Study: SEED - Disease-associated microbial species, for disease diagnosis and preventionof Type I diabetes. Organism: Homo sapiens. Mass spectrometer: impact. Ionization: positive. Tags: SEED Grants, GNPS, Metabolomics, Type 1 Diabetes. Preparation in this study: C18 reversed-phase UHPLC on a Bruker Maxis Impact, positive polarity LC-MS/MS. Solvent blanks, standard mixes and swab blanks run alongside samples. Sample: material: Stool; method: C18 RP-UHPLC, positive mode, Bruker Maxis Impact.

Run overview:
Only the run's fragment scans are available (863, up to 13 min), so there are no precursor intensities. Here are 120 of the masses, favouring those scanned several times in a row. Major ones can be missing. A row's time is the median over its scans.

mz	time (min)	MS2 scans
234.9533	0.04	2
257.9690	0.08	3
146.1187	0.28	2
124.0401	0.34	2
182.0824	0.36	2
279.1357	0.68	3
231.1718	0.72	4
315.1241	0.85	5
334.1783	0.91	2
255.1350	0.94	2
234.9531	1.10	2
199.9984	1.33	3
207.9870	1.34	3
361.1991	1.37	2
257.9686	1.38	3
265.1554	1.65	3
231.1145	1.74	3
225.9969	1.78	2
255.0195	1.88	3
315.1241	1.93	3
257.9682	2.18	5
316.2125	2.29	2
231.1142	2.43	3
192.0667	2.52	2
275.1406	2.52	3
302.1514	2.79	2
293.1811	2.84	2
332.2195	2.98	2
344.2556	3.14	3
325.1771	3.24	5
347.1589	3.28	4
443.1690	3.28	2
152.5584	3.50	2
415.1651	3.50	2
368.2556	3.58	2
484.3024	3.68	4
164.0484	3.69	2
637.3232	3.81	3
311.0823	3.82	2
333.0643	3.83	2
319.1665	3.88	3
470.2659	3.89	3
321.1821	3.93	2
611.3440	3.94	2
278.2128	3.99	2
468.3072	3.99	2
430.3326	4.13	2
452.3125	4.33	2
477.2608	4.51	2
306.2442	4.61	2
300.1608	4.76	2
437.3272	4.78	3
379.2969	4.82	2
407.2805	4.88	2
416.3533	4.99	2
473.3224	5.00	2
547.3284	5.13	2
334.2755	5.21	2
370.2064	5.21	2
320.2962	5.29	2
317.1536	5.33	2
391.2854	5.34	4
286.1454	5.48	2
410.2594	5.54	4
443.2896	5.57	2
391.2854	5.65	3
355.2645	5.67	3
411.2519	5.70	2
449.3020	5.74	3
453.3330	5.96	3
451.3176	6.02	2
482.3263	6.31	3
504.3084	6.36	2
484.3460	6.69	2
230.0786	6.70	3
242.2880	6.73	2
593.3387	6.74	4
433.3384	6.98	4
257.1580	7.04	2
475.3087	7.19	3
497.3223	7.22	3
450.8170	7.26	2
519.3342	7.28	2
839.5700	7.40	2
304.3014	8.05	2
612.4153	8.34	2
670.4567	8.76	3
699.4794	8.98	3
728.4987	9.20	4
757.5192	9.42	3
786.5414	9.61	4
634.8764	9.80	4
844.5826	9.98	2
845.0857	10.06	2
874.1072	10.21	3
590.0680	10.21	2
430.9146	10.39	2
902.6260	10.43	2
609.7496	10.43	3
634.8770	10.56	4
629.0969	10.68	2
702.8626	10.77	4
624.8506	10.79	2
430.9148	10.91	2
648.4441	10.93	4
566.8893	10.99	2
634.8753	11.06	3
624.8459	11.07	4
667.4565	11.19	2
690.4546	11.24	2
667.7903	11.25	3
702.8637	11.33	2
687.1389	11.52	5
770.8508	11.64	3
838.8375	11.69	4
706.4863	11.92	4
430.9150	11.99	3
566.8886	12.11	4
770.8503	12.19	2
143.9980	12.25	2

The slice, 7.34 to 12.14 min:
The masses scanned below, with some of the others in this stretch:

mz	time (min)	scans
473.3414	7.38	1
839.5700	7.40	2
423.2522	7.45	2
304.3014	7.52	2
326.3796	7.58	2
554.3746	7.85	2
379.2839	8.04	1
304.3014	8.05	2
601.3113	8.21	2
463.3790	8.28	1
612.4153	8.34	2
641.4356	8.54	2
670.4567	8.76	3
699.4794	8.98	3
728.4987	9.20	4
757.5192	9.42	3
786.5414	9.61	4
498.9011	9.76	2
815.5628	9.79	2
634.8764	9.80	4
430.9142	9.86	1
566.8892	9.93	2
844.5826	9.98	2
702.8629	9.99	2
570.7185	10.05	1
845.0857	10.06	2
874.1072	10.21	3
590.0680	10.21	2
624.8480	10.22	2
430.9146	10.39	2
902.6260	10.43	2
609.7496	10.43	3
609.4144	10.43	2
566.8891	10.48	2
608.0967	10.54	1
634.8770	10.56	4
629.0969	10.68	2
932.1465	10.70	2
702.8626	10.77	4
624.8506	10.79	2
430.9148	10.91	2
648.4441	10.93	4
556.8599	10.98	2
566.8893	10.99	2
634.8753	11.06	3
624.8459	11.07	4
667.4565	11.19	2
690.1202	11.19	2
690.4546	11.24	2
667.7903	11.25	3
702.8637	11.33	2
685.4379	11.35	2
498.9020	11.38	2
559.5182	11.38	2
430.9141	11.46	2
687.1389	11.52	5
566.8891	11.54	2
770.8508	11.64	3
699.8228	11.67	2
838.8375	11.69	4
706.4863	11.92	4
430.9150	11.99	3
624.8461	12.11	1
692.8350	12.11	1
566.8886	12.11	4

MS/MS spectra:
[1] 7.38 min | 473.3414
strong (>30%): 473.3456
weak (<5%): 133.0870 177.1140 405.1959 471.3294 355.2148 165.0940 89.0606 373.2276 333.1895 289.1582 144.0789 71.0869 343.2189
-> Small ions: 89.0606 C4H9O2+, 71.0869 C5H11+. Often a marker: 89.0606 (polyethylene glycol unit); isomers are possible. Formula: undetermined. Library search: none.

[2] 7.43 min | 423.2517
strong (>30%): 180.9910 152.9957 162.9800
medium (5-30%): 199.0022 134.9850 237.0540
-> [M+H]+ of C20H39O7P; best candidate, uncertain: dibutyl 2-dibutoxyphosphorylbutanedioate, CCCCOC(=O)CC(C(=O)OCCCC)P(=O)(OCCCC)OCCCC.
Peak formulas, by exact mass: 134.9850: C3H4O4P+ | 152.9957: C3H6O5P+ | 162.9800: C4H4O5P+ | 180.9910: C4H6O6P+ | 199.0022: C4H8O7P+ | 237.0540: C8H14O6P+
Ranked candidates for C20H39O7P [M+H]+: dibutyl 2-dibutoxyphosphorylbutanedioate, CCCCOC(=O)CC(C(=O)OCCCC)P(=O)(OCCCC)OCCCC, p=0.64 | something else, p=0.36

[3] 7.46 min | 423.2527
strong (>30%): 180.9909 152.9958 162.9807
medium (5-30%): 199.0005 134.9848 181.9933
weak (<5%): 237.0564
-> [M+H]+ of C20H39O7P; best candidate, uncertain: dibutyl 2-dibutoxyphosphorylbutanedioate, CCCCOC(=O)CC(C(=O)OCCCC)P(=O)(OCCCC)OCCCC. Class: Organic phosphonic acids and derivatives.
Peak formulas, by exact mass: 134.9848: C3H4O4P+ | 152.9958: C3H6O5P+ | 162.9807: C4H4O5P+ | 180.9909: C4H6O6P+ | 199.0005: C4H8O7P+
Ranked candidates for C20H39O7P [M+H]+: dibutyl 2-dibutoxyphosphorylbutanedioate, CCCCOC(=O)CC(C(=O)OCCCC)P(=O)(OCCCC)OCCCC, p=0.64 | something else, p=0.36

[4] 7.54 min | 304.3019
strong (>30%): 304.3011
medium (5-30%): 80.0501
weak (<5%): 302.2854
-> [M]+ of C21H38N; probably Cetylpyridinium, CCCCCCCCCCCCCCCC[n+]1ccccc1 or a near isomer. Class: Pyridines and derivatives.
Peak formulas, by exact mass: 80.0501: C5H6N+ | 304.3011: C21H38N+ precursor
Ranked candidates for C21H38N [M]+: Cetylpyridinium, CCCCCCCCCCCCCCCC[n+]1ccccc1, p=0.45 | something else, p=0.55

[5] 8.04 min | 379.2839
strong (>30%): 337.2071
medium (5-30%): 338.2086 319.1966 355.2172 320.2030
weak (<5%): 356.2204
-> Composition C21H40NaO4+; not identified further. Another ion of the same compound would help confirm this. Some main peaks are unassigned, so the spectrum may be mixed.

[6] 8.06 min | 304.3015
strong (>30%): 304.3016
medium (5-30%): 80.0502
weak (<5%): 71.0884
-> [M]+ of C21H38N; probably Cetylpyridinium, CCCCCCCCCCCCCCCC[n+]1ccccc1 or a near isomer. Class: Pyridines and derivatives.
Peak formulas, by exact mass: 80.0502: C5H6N+ | 304.3016: C21H38N+ precursor

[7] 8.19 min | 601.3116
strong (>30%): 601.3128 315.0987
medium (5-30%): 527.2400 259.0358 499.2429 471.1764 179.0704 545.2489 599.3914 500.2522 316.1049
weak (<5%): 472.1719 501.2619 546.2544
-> Likely formula C28H51O10P ([M+Na]+, ion C28H51NaO10P+).
Peak formulas, by exact mass: 259.0358: C8H13NaO6P+ | 315.0987: C12H21NaO6P+ | 471.1764: C20H33NaO9P+ | 499.2429: C23H41NaO8P+ | 527.2400: C24H41NaO9P+ (loss of C4H10O) | 545.2489: C24H43NaO10P+ (loss of C4H8) | 601.3128: C28H51NaO10P+ precursor

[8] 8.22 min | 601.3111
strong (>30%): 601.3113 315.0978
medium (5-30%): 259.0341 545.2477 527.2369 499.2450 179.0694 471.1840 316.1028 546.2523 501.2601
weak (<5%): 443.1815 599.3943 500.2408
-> Likely formula C28H51O10P ([M+Na]+, ion C28H51NaO10P+).

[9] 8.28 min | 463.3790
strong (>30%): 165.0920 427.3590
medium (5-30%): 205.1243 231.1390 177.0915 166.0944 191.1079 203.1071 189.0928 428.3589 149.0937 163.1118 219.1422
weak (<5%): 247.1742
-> [M+H]+ of C29H50O4; a weak lead is Cc1c(C)c2c(c(C)c1O)CCC(C)(CCCC(C)CCCC(C)(O)CCCC(C)(C)O)O2 or something close to it. Class: Prenol lipids.
Peak formulas, by exact mass: 163.1118: C11H15O+ | 165.0920: C10H13O2+ | 177.0915: C11H13O2+ | 189.0928: C12H13O2+ | 191.1079: C12H15O2+ | 203.1071: C13H15O2+ | 205.1243: C13H17O2+ | 231.1390: C15H19O2+ | 427.3590: C29H47O2+ (loss of 2 H2O)
Ranked candidates for C29H50O4 [M+H]+: Cc1c(C)c2c(c(C)c1O)CCC(C)(CCCC(C)CCCC(C)(O)CCCC(C)(C)O)O2, p=0.37 | CC1=C(C)C(=O)C(CCC(C)(O)CCCC(C)CCCC(C)CCCC(C)(C)O)=C(C)C1=O, p=0.10 | Cc1c(C)c2c(c(C)c1O)CCC(C)(CCCC(C)CC(O)CC(C)CCCC(C)(C)O)O2, p=0.09 | Cc1c(C)c2c(c(C)c1O)CC(O)C(C)(CCCC(C)CCCC(C)CCCC(C)CO)O2 (in silico), p=0.04 | something else, p=0.40

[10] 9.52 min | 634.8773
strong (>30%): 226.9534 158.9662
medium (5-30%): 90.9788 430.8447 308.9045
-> Likely salt cluster ion.

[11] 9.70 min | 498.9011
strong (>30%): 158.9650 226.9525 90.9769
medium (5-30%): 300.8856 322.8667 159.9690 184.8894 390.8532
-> Likely salt cluster ion.

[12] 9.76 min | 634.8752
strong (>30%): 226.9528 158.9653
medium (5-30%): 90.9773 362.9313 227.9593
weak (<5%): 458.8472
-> Likely salt cluster ion.

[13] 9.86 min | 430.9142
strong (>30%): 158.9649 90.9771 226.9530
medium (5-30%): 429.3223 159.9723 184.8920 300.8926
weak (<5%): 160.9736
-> Likely salt cluster ion.

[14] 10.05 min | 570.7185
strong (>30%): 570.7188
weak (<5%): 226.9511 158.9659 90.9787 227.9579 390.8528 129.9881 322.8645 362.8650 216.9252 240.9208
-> Likely inorganic or metal-containing ion.

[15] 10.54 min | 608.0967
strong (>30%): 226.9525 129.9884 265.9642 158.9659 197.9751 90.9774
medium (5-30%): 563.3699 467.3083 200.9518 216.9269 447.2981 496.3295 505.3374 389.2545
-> Likely inorganic or metal-containing ion.

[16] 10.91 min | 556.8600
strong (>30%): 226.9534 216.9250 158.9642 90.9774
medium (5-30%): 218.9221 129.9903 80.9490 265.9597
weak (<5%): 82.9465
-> Likely inorganic or metal-containing ion.

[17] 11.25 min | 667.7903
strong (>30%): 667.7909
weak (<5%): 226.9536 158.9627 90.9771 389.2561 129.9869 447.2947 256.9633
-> Likely inorganic or metal-containing ion.

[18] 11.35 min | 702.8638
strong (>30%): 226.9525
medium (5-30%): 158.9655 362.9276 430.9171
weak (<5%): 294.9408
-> Likely salt cluster ion. A better scan would help confirm this.

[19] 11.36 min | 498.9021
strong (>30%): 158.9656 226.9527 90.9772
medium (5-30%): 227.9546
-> Likely salt cluster ion.

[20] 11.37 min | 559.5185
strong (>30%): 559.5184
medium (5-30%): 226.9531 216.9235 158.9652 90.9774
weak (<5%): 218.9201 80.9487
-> Likely inorganic or metal-containing ion.

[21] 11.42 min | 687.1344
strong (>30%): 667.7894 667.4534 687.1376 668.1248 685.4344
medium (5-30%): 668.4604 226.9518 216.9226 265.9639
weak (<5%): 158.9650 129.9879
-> Likely inorganic or metal-containing ion. A better scan would help confirm this.

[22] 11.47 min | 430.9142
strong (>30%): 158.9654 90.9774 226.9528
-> Likely salt cluster ion.

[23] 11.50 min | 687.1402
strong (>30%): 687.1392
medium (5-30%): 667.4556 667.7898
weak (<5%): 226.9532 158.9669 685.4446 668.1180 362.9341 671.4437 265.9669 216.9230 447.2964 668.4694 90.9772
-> Likely inorganic or metal-containing ion.

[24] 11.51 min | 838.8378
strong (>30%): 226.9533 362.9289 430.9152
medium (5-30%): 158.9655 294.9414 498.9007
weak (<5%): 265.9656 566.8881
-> Likely salt cluster ion.

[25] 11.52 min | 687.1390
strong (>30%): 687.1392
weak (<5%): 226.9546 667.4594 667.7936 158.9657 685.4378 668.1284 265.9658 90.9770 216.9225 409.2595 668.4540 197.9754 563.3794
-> Likely inorganic or metal-containing ion.

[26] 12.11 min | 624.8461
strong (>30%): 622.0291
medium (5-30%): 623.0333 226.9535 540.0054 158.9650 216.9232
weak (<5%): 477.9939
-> Likely inorganic or metal-containing ion. A better scan would help confirm this.

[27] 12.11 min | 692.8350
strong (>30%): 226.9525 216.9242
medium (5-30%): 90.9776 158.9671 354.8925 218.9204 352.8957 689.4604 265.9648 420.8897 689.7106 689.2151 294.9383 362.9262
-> Likely inorganic or metal-containing ion.

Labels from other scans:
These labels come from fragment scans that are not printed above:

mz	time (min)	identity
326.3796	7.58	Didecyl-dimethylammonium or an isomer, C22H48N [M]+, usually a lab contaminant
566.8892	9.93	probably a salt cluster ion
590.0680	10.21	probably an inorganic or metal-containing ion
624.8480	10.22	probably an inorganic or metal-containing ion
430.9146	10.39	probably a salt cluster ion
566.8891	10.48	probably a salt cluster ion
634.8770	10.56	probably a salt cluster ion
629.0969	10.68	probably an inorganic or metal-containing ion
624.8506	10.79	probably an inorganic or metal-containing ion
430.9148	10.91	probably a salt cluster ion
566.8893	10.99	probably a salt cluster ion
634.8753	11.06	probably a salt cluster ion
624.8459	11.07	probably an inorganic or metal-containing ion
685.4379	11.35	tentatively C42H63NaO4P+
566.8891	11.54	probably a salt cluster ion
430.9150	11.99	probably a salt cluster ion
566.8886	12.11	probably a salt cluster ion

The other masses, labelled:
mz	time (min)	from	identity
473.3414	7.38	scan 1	unknown
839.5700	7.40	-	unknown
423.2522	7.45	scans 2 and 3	tentatively dibutyl 2-dibutoxyphosphorylbutanedioate, C20H39O7P [M+H]+, usually a lab contaminant
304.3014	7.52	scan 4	likely Cetylpyridinium or an isomer, C21H38N [M]+, usually a lab contaminant
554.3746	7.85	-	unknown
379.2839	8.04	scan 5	probably C21H40NaO4+ (the spectrum may be mixed)
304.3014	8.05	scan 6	likely Cetylpyridinium or an isomer, C21H38N [M]+, usually a lab contaminant
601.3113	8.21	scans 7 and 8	probably C28H51O10P [M+Na]+
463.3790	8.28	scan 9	tentatively Cc1c(C)c2c(c(C)c1O)CCC(C)(CCCC(C)CCCC(C)(O)CCCC(C)(C)O)O2 or an isomer, C29H50O4 [M+H]+
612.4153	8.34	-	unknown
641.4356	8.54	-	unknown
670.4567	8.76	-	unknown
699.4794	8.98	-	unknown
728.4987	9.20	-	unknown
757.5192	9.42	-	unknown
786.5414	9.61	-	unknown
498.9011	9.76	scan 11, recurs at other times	probably a salt cluster ion (perhaps background, or a peak's tail)
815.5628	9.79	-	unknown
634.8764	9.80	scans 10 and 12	probably a salt cluster ion
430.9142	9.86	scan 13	probably a salt cluster ion
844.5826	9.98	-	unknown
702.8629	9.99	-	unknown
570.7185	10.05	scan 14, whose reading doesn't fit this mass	unknown
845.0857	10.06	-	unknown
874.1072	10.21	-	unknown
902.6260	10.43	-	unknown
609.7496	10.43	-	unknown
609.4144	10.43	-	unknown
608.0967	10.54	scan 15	probably an inorganic or metal-containing ion
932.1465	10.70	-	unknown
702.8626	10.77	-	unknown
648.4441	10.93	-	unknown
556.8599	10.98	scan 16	probably an inorganic or metal-containing ion
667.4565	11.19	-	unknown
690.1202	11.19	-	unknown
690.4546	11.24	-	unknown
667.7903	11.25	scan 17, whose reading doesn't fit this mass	unknown
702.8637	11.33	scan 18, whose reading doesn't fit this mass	unknown
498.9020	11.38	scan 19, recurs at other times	probably a salt cluster ion (perhaps background, or a peak's tail)
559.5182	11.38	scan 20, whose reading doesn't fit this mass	unknown
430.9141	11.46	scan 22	probably a salt cluster ion
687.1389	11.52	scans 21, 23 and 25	probably an inorganic or metal-containing ion
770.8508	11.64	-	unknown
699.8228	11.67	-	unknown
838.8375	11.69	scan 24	probably a salt cluster ion
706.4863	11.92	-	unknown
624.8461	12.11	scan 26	probably an inorganic or metal-containing ion
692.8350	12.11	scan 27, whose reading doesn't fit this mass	unknown